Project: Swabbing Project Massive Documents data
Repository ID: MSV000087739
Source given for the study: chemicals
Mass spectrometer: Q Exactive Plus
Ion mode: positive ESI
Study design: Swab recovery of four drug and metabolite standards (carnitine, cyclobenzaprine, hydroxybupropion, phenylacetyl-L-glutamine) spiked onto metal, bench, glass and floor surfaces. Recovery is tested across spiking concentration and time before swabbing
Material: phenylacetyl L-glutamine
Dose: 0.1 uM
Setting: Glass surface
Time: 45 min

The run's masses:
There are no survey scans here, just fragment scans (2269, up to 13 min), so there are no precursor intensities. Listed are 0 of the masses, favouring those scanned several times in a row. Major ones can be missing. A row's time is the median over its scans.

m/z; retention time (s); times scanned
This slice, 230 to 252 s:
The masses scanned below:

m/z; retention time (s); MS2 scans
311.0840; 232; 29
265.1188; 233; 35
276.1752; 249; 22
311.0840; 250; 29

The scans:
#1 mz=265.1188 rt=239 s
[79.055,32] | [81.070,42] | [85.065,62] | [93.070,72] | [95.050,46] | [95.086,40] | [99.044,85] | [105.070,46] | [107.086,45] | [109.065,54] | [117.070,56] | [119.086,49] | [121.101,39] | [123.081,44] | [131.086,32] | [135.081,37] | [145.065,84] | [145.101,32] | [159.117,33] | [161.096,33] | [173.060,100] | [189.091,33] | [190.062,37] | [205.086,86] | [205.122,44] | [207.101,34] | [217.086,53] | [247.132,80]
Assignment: Tentative composition C13H17N2O4+.
Peaks: m/z 79.055 C6H7+; m/z 81.070 C6H9+; m/z 85.065 C5H9O+; m/z 93.070 C7H9+; m/z 95.050 C6H7O+; m/z 95.086 C7H11+; m/z 99.044 C5H7O2+; m/z 105.070 C8H9+; m/z 107.086 C8H11+; m/z 109.065 C7H9O+; m/z 117.070 C9H9+; m/z 119.086 C9H11+; m/z 121.101 C9H13+; m/z 123.081 C8H11O+; m/z 131.086 C10H11+; m/z 135.081 C9H11O+; m/z 145.065 C10H9O+; m/z 145.101 C11H13+; m/z 159.117 C12H15+; m/z 161.096 C11H13O+; m/z 173.060 C11H9O2+; m/z 189.091 C12H13O2+; m/z 190.062 C11H10O3+•; m/z 205.086 C12H13O3+; m/z 207.101 C12H15O3+

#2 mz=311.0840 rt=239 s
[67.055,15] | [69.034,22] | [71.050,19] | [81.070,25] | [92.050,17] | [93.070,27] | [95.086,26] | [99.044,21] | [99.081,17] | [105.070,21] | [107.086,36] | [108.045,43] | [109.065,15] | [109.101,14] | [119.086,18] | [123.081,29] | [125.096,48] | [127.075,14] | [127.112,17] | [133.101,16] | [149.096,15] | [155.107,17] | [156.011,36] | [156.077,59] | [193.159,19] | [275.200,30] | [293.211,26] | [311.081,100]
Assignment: Likely Sulfadimethoxine, COc1cc(NS(=O)(=O)c2ccc(N)cc2)nc(OC)n1 or a close isomer (C12H14N4O4S, [M+H]+). This scan alone may not settle the call.
Possible structures for C12H14N4O4S [M+H]+ (probability): Sulfadimethoxine, COc1cc(NS(=O)(=O)c2ccc(N)cc2)nc(OC)n1 (0.35); Sulfadoxine, COc1ncnc(NS(=O)(=O)c2ccc(N)cc2)c1OC (0.07); sulphamoprine, COc1cc(OC)nc(NS(=O)(=O)c2ccc(N)cc2)n1 (0.05); other (0.53)
Peaks: m/z 67.055 C5H7+; m/z 69.034 C4H5O+; m/z 71.050 C4H7O+; m/z 81.070 C6H9+; m/z 92.050 C6H6N+; m/z 93.070 C7H9+; m/z 95.086 C7H11+; m/z 99.044 C5H7O2+; m/z 99.081 C6H11O+; m/z 105.070 C8H9+; m/z 107.086 C8H11+; m/z 108.045 C6H6NO+; m/z 109.065 C7H9O+; m/z 109.101 C8H13+; m/z 119.086 C9H11+; m/z 123.081 C8H11O+; m/z 125.096 C8H13O+; m/z 127.075 C7H11O2+; m/z 133.101 C10H13+; m/z 149.096 C10H13O+; m/z 155.107 C9H15O2+; m/z 156.011 C6H6NO2S+; m/z 156.077 C6H10N3O2+; m/z 311.081 C12H15N4O4S+ (precursor)

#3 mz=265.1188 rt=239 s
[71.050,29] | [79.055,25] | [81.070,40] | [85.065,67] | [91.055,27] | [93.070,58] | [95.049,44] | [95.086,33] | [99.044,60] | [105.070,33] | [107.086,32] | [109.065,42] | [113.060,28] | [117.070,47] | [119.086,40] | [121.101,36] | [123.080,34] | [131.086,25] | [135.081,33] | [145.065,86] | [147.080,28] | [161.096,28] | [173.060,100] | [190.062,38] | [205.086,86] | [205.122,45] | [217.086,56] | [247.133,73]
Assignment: Tentative composition C13H17N2O4+.
Peaks: m/z 71.050 C4H7O+; m/z 79.055 C6H7+; m/z 81.070 C6H9+; m/z 85.065 C5H9O+; m/z 91.055 C7H7+; m/z 93.070 C7H9+; m/z 95.049 C6H7O+; m/z 95.086 C7H11+; m/z 99.044 C5H7O2+; m/z 105.070 C8H9+; m/z 107.086 C8H11+; m/z 109.065 C7H9O+; m/z 113.060 C6H9O2+; m/z 117.070 C9H9+; m/z 119.086 C9H11+; m/z 121.101 C9H13+; m/z 123.080 C8H11O+; m/z 131.086 C10H11+; m/z 135.081 C9H11O+; m/z 145.065 C10H9O+; m/z 147.080 C10H11O+; m/z 161.096 C11H13O+; m/z 173.060 C11H9O2+; m/z 190.062 C11H10O3+•; m/z 205.086 C12H13O3+

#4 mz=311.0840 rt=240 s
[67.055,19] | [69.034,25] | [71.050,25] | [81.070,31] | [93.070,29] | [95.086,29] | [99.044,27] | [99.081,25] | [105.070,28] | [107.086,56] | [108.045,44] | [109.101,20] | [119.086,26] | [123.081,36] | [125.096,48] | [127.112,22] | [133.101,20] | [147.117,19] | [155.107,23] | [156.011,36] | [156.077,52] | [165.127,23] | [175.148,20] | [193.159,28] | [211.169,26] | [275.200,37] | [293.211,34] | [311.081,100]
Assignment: Likely Sulfadimethoxine, COc1cc(NS(=O)(=O)c2ccc(N)cc2)nc(OC)n1 or a close isomer (C12H14N4O4S, [M+H]+). This scan alone may not settle the call.
Possible structures for C12H14N4O4S [M+H]+ (probability): Sulfadimethoxine, COc1cc(NS(=O)(=O)c2ccc(N)cc2)nc(OC)n1 (0.39); Sulfadoxine, COc1ncnc(NS(=O)(=O)c2ccc(N)cc2)c1OC (0.08); sulphamoprine, COc1cc(OC)nc(NS(=O)(=O)c2ccc(N)cc2)n1 (0.06); other (0.47)
Peaks: m/z 67.055 C5H7+; m/z 69.034 C4H5O+; m/z 71.050 C4H7O+; m/z 81.070 C6H9+; m/z 93.070 C7H9+; m/z 95.086 C7H11+; m/z 99.044 C5H7O2+; m/z 99.081 C6H11O+; m/z 105.070 C8H9+; m/z 107.086 C8H11+; m/z 108.045 C6H6NO+; m/z 109.101 C8H13+; m/z 119.086 C9H11+; m/z 123.081 C8H11O+; m/z 125.096 C8H13O+; m/z 133.101 C10H13+; m/z 155.107 C9H15O2+; m/z 156.011 C6H6NO2S+; m/z 156.077 C6H10N3O2+; m/z 165.127 C9H15N3+•; m/z 311.081 C12H15N4O4S+ (precursor)

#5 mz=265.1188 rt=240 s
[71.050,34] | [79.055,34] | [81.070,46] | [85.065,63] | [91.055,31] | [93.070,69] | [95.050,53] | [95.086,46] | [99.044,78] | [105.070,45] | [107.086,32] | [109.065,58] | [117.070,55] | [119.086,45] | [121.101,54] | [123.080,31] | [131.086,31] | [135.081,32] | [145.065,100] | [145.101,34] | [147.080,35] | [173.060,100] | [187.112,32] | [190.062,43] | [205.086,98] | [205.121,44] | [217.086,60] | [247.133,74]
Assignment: Tentative composition C13H17N2O4+.
Peaks: m/z 71.050 C4H7O+; m/z 79.055 C6H7+; m/z 81.070 C6H9+; m/z 85.065 C5H9O+; m/z 91.055 C7H7+; m/z 93.070 C7H9+; m/z 95.050 C6H7O+; m/z 95.086 C7H11+; m/z 99.044 C5H7O2+; m/z 105.070 C8H9+; m/z 107.086 C8H11+; m/z 109.065 C7H9O+; m/z 117.070 C9H9+; m/z 119.086 C9H11+; m/z 121.101 C9H13+; m/z 123.080 C8H11O+; m/z 131.086 C10H11+; m/z 135.081 C9H11O+; m/z 145.065 C10H9O+; m/z 145.101 C11H13+; m/z 147.080 C10H11O+; m/z 173.060 C11H9O2+; m/z 190.062 C11H10O3+•; m/z 205.086 C12H13O3+

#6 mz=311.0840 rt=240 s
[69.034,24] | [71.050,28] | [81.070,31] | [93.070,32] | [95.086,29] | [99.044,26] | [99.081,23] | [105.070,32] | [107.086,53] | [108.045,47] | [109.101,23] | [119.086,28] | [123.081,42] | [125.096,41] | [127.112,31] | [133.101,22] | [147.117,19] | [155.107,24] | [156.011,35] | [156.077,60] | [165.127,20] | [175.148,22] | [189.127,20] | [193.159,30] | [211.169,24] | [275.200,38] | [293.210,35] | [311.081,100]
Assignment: Likely Sulfadimethoxine, COc1cc(NS(=O)(=O)c2ccc(N)cc2)nc(OC)n1 or a close isomer (C12H14N4O4S, [M+H]+). Class: Benzene and substituted derivatives. This scan alone may not settle the call.
Possible structures for C12H14N4O4S [M+H]+ (probability): Sulfadimethoxine, COc1cc(NS(=O)(=O)c2ccc(N)cc2)nc(OC)n1 (0.39); Sulfadoxine, COc1ncnc(NS(=O)(=O)c2ccc(N)cc2)c1OC (0.08); sulphamoprine, COc1cc(OC)nc(NS(=O)(=O)c2ccc(N)cc2)n1 (0.06); other (0.47)
Peaks: m/z 69.034 C4H5O+; m/z 71.050 C4H7O+; m/z 81.070 C6H9+; m/z 93.070 C7H9+; m/z 95.086 C7H11+; m/z 99.044 C5H7O2+; m/z 99.081 C6H11O+; m/z 105.070 C8H9+; m/z 107.086 C8H11+; m/z 108.045 C6H6NO+; m/z 109.101 C8H13+; m/z 119.086 C9H11+; m/z 123.081 C8H11O+; m/z 125.096 C8H13O+; m/z 133.101 C10H13+; m/z 155.107 C9H15O2+; m/z 156.011 C6H6NO2S+; m/z 156.077 C6H10N3O2+; m/z 165.127 C9H15N3+•; m/z 189.127 C11H15N3+•; m/z 311.081 C12H15N4O4S+ (precursor)

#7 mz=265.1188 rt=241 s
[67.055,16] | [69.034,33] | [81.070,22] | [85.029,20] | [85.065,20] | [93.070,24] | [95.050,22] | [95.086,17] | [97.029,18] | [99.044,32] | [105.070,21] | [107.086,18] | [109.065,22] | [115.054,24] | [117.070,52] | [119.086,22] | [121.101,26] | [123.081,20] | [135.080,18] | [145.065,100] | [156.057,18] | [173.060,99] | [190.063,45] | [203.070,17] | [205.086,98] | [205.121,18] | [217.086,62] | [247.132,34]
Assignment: Tentative composition C13H17N2O4+.
Peaks: m/z 67.055 C5H7+; m/z 69.034 C4H5O+; m/z 81.070 C6H9+; m/z 85.029 C4H5O2+; m/z 85.065 C5H9O+; m/z 93.070 C7H9+; m/z 95.050 C6H7O+; m/z 95.086 C7H11+; m/z 97.029 C5H5O2+; m/z 99.044 C5H7O2+; m/z 105.070 C8H9+; m/z 107.086 C8H11+; m/z 109.065 C7H9O+; m/z 115.054 C9H7+; m/z 117.070 C9H9+; m/z 119.086 C9H11+; m/z 121.101 C9H13+; m/z 123.081 C8H11O+; m/z 135.080 C9H11O+; m/z 145.065 C10H9O+; m/z 156.057 C11H8O+•; m/z 173.060 C11H9O2+; m/z 190.063 C11H10O3+•; m/z 203.070 C12H11O3+; m/z 205.086 C12H13O3+

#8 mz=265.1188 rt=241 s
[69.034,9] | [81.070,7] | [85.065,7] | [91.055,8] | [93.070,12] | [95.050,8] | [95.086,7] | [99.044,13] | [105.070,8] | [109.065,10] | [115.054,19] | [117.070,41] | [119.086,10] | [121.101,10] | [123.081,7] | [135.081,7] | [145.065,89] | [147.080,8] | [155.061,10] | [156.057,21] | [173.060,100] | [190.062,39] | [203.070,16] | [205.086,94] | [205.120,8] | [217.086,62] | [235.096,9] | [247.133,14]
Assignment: Ion C13H17N2O4+, likely [M+H]+ of C13H16N2O4; structure open.
Peaks: m/z 69.034 C4H5O+; m/z 81.070 C6H9+; m/z 85.065 C5H9O+; m/z 91.055 C7H7+; m/z 93.070 C7H9+; m/z 95.050 C6H7O+; m/z 95.086 C7H11+; m/z 99.044 C5H7O2+; m/z 105.070 C8H9+; m/z 109.065 C7H9O+; m/z 115.054 C9H7+; m/z 117.070 C9H9+; m/z 119.086 C9H11+; m/z 121.101 C9H13+; m/z 123.081 C8H11O+; m/z 135.081 C9H11O+; m/z 145.065 C10H9O+; m/z 147.080 C10H11O+; m/z 155.061 C10H7N2+; m/z 156.057 C11H8O+•; m/z 173.060 C11H9O2+; m/z 190.062 C11H10O3+•; m/z 203.070 C12H11O3+; m/z 205.086 C12H13O3+

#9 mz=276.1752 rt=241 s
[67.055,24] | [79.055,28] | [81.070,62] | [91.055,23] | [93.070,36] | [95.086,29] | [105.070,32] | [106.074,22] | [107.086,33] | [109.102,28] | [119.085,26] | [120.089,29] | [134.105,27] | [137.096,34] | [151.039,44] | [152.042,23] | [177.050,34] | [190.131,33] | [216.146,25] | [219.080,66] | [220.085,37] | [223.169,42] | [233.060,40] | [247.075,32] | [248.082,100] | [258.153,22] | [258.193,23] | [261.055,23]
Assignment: Tentative composition C20H22N+. This scan alone may not settle the call.

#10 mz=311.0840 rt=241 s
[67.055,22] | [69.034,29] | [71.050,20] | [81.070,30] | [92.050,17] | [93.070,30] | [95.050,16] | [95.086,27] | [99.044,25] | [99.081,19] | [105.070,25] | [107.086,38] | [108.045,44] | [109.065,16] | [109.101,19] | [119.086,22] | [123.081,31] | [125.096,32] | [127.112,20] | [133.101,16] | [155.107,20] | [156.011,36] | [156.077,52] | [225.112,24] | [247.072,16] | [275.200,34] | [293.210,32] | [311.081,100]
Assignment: Likely Sulfadimethoxine, COc1cc(NS(=O)(=O)c2ccc(N)cc2)nc(OC)n1 or a close isomer (C12H14N4O4S, [M+H]+). This scan alone may not settle the call.
Possible structures for C12H14N4O4S [M+H]+ (probability): Sulfadimethoxine, COc1cc(NS(=O)(=O)c2ccc(N)cc2)nc(OC)n1 (0.39); Sulfadoxine, COc1ncnc(NS(=O)(=O)c2ccc(N)cc2)c1OC (0.08); sulphamoprine, COc1cc(OC)nc(NS(=O)(=O)c2ccc(N)cc2)n1 (0.06); other (0.47)
Peaks: m/z 67.055 C5H7+; m/z 69.034 C4H5O+; m/z 71.050 C4H7O+; m/z 81.070 C6H9+; m/z 92.050 C6H6N+; m/z 93.070 C7H9+; m/z 95.050 C6H7O+; m/z 95.086 C7H11+; m/z 99.044 C5H7O2+; m/z 99.081 C6H11O+; m/z 105.070 C8H9+; m/z 107.086 C8H11+; m/z 108.045 C6H6NO+; m/z 109.065 C7H9O+; m/z 109.101 C8H13+; m/z 119.086 C9H11+; m/z 123.081 C8H11O+; m/z 125.096 C8H13O+; m/z 133.101 C10H13+; m/z 155.107 C9H15O2+; m/z 156.011 C6H6NO2S+; m/z 156.077 C6H10N3O2+; m/z 225.112 C10H15N3O3+•; m/z 247.072 C12H11N2O4+; m/z 311.081 C12H15N4O4S+ (precursor)

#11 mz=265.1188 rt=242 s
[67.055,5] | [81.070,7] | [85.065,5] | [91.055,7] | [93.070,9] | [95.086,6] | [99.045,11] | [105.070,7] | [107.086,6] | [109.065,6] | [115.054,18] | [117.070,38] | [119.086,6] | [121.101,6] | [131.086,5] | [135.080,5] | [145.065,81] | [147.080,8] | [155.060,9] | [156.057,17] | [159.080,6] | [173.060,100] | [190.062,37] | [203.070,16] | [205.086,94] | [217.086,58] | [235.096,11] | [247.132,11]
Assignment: Ion C13H17N2O4+, likely [M+H]+ of C13H16N2O4; structure open.
Peaks: m/z 67.055 C5H7+; m/z 81.070 C6H9+; m/z 85.065 C5H9O+; m/z 91.055 C7H7+; m/z 93.070 C7H9+; m/z 95.086 C7H11+; m/z 99.045 C5H7O2+; m/z 105.070 C8H9+; m/z 107.086 C8H11+; m/z 109.065 C7H9O+; m/z 115.054 C9H7+; m/z 117.070 C9H9+; m/z 119.086 C9H11+; m/z 121.101 C9H13+; m/z 131.086 C10H11+; m/z 135.080 C9H11O+; m/z 145.065 C10H9O+; m/z 147.080 C10H11O+; m/z 155.060 C10H7N2+; m/z 156.057 C11H8O+•; m/z 159.080 C11H11O+; m/z 173.060 C11H9O2+; m/z 190.062 C11H10O3+•; m/z 203.070 C12H11O3+; m/z 205.086 C12H13O3+

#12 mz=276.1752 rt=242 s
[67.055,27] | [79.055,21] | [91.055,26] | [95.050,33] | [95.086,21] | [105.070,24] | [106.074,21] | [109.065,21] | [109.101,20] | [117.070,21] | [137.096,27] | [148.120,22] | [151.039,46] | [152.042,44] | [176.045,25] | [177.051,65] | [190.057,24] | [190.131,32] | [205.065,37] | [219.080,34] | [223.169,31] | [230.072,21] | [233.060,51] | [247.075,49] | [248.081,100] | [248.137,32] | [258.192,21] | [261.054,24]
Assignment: Tentative composition C20H22N+. This scan alone may not settle the call.

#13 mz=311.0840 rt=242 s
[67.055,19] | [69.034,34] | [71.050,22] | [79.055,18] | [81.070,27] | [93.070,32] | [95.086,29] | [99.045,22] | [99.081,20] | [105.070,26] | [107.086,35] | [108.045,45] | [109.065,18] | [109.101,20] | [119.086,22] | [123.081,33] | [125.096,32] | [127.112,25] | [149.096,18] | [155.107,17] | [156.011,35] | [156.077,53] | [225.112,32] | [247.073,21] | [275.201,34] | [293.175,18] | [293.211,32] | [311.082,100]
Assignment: Likely Sulfadimethoxine, COc1cc(NS(=O)(=O)c2ccc(N)cc2)nc(OC)n1 or a close isomer (C12H14N4O4S, [M+H]+). This scan alone may not settle the call.
Possible structures for C12H14N4O4S [M+H]+ (probability): Sulfadimethoxine, COc1cc(NS(=O)(=O)c2ccc(N)cc2)nc(OC)n1 (0.39); Sulfadoxine, COc1ncnc(NS(=O)(=O)c2ccc(N)cc2)c1OC (0.08); sulphamoprine, COc1cc(OC)nc(NS(=O)(=O)c2ccc(N)cc2)n1 (0.06); other (0.47)
Peaks: m/z 67.055 C5H7+; m/z 69.034 C4H5O+; m/z 71.050 C4H7O+; m/z 79.055 C6H7+; m/z 81.070 C6H9+; m/z 93.070 C7H9+; m/z 95.086 C7H11+; m/z 99.045 C5H7O2+; m/z 99.081 C6H11O+; m/z 105.070 C8H9+; m/z 107.086 C8H11+; m/z 108.045 C6H6NO+; m/z 109.065 C7H9O+; m/z 109.101 C8H13+; m/z 119.086 C9H11+; m/z 123.081 C8H11O+; m/z 125.096 C8H13O+; m/z 149.096 C10H13O+; m/z 155.107 C9H15O2+; m/z 156.011 C6H6NO2S+; m/z 156.077 C6H10N3O2+; m/z 225.112 C10H15N3O3+•; m/z 247.073 C12H11N2O4+; m/z 311.082 C12H15N4O4S+ (precursor)

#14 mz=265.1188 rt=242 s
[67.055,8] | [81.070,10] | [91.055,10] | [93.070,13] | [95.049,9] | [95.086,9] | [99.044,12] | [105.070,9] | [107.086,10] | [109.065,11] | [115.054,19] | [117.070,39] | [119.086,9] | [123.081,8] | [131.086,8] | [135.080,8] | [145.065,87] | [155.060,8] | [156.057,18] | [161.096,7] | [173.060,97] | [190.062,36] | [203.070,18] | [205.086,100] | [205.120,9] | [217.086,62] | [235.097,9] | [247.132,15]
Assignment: Tentative composition C13H17N2O4+.
Peaks: m/z 67.055 C5H7+; m/z 81.070 C6H9+; m/z 91.055 C7H7+; m/z 93.070 C7H9+; m/z 95.049 C6H7O+; m/z 95.086 C7H11+; m/z 99.044 C5H7O2+; m/z 105.070 C8H9+; m/z 107.086 C8H11+; m/z 109.065 C7H9O+; m/z 115.054 C9H7+; m/z 117.070 C9H9+; m/z 119.086 C9H11+; m/z 123.081 C8H11O+; m/z 131.086 C10H11+; m/z 135.080 C9H11O+; m/z 145.065 C10H9O+; m/z 155.060 C10H7N2+; m/z 156.057 C11H8O+•; m/z 161.096 C11H13O+; m/z 173.060 C11H9O2+; m/z 190.062 C11H10O3+•; m/z 203.070 C12H11O3+; m/z 205.086 C12H13O3+

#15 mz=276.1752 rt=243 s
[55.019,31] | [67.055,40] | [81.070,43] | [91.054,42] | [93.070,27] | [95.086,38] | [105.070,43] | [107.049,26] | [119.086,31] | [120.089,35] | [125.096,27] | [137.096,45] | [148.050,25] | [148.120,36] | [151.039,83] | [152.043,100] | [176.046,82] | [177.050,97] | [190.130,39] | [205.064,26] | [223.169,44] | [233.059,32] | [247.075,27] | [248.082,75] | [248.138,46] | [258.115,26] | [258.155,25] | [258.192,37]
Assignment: Tentative composition C20H22N+. This scan alone may not settle the call.

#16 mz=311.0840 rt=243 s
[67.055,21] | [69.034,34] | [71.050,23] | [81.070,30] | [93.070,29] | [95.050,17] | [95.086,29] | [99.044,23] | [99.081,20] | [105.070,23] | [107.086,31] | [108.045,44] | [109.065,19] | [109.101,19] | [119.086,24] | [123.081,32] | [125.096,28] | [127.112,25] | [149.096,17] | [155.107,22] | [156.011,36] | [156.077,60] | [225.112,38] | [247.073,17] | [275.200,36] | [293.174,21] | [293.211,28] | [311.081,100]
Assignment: Likely Sulfadimethoxine, COc1cc(NS(=O)(=O)c2ccc(N)cc2)nc(OC)n1 or a close isomer (C12H14N4O4S, [M+H]+). Class: Benzene and substituted derivatives. This scan alone may not settle the call.
Possible structures for C12H14N4O4S [M+H]+ (probability): Sulfadimethoxine, COc1cc(NS(=O)(=O)c2ccc(N)cc2)nc(OC)n1 (0.39); Sulfadoxine, COc1ncnc(NS(=O)(=O)c2ccc(N)cc2)c1OC (0.08); sulphamoprine, COc1cc(OC)nc(NS(=O)(=O)c2ccc(N)cc2)n1 (0.06); other (0.47)
Peaks: m/z 67.055 C5H7+; m/z 69.034 C4H5O+; m/z 71.050 C4H7O+; m/z 81.070 C6H9+; m/z 93.070 C7H9+; m/z 95.050 C6H7O+; m/z 95.086 C7H11+; m/z 99.044 C5H7O2+; m/z 99.081 C6H11O+; m/z 105.070 C8H9+; m/z 107.086 C8H11+; m/z 108.045 C6H6NO+; m/z 109.065 C7H9O+; m/z 109.101 C8H13+; m/z 119.086 C9H11+; m/z 123.081 C8H11O+; m/z 125.096 C8H13O+; m/z 149.096 C10H13O+; m/z 155.107 C9H15O2+; m/z 156.011 C6H6NO2S+; m/z 156.077 C6H10N3O2+; m/z 225.112 C10H15N3O3+•; m/z 247.073 C12H11N2O4+; m/z 311.081 C12H15N4O4S+ (precursor)

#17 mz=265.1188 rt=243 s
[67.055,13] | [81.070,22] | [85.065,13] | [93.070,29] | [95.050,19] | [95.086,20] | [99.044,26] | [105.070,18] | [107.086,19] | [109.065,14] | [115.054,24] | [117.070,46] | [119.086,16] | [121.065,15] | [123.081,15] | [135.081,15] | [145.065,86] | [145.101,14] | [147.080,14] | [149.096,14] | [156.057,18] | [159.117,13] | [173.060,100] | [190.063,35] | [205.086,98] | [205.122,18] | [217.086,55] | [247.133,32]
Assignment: Tentative composition C13H17N2O4+.
Peaks: m/z 67.055 C5H7+; m/z 81.070 C6H9+; m/z 85.065 C5H9O+; m/z 93.070 C7H9+; m/z 95.050 C6H7O+; m/z 95.086 C7H11+; m/z 99.044 C5H7O2+; m/z 105.070 C8H9+; m/z 107.086 C8H11+; m/z 109.065 C7H9O+; m/z 115.054 C9H7+; m/z 117.070 C9H9+; m/z 119.086 C9H11+; m/z 121.065 C8H9O+; m/z 123.081 C8H11O+; m/z 135.081 C9H11O+; m/z 145.065 C10H9O+; m/z 145.101 C11H13+; m/z 147.080 C10H11O+; m/z 149.096 C10H13O+; m/z 156.057 C11H8O+•; m/z 159.117 C12H15+; m/z 173.060 C11H9O2+; m/z 190.063 C11H10O3+•; m/z 205.086 C12H13O3+

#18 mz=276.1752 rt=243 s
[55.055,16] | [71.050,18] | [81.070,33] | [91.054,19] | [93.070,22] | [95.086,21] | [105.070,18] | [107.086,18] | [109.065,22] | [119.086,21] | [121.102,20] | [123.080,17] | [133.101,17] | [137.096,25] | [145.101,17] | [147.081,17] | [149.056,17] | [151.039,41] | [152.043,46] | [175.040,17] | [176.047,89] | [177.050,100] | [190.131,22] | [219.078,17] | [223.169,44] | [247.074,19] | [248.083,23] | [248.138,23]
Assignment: Tentative composition C20H22N+. This scan alone may not settle the call.

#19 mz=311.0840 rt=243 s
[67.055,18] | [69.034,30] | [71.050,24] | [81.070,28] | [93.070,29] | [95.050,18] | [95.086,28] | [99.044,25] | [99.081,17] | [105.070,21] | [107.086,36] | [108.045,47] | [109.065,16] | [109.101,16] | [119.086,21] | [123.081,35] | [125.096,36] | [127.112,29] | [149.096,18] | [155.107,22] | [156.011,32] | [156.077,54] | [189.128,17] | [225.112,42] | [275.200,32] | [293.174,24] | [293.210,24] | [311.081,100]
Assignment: Likely Sulfadimethoxine, COc1cc(NS(=O)(=O)c2ccc(N)cc2)nc(OC)n1 or a close isomer (C12H14N4O4S, [M+H]+). This scan alone may not settle the call.
Possible structures for C12H14N4O4S [M+H]+ (probability): Sulfadimethoxine, COc1cc(NS(=O)(=O)c2ccc(N)cc2)nc(OC)n1 (0.39); Sulfadoxine, COc1ncnc(NS(=O)(=O)c2ccc(N)cc2)c1OC (0.08); sulphamoprine, COc1cc(OC)nc(NS(=O)(=O)c2ccc(N)cc2)n1 (0.06); other (0.47)
Peaks: m/z 67.055 C5H7+; m/z 69.034 C4H5O+; m/z 71.050 C4H7O+; m/z 81.070 C6H9+; m/z 93.070 C7H9+; m/z 95.050 C6H7O+; m/z 95.086 C7H11+; m/z 99.044 C5H7O2+; m/z 99.081 C6H11O+; m/z 105.070 C8H9+; m/z 107.086 C8H11+; m/z 108.045 C6H6NO+; m/z 109.065 C7H9O+; m/z 109.101 C8H13+; m/z 119.086 C9H11+; m/z 123.081 C8H11O+; m/z 125.096 C8H13O+; m/z 149.096 C10H13O+; m/z 155.107 C9H15O2+; m/z 156.011 C6H6NO2S+; m/z 156.077 C6H10N3O2+; m/z 189.128 C11H15N3+•; m/z 225.112 C10H15N3O3+•; m/z 311.081 C12H15N4O4S+ (precursor)

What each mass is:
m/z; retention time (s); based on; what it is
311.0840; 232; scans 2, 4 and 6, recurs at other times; likely Sulfadimethoxine or an isomer, C12H14N4O4S [M+H]+, often an added standard (perhaps background, or a peak's tail)
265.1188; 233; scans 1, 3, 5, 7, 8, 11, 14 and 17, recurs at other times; probably C13H16N2O4 [M+H]+ (perhaps background, or a peak's tail)
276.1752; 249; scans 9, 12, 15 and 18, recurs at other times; tentatively C20H22N+ (perhaps background, or a peak's tail)
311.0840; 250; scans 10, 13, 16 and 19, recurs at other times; likely Sulfadimethoxine or an isomer, C12H14N4O4S [M+H]+, often an added standard (perhaps background, or a peak's tail)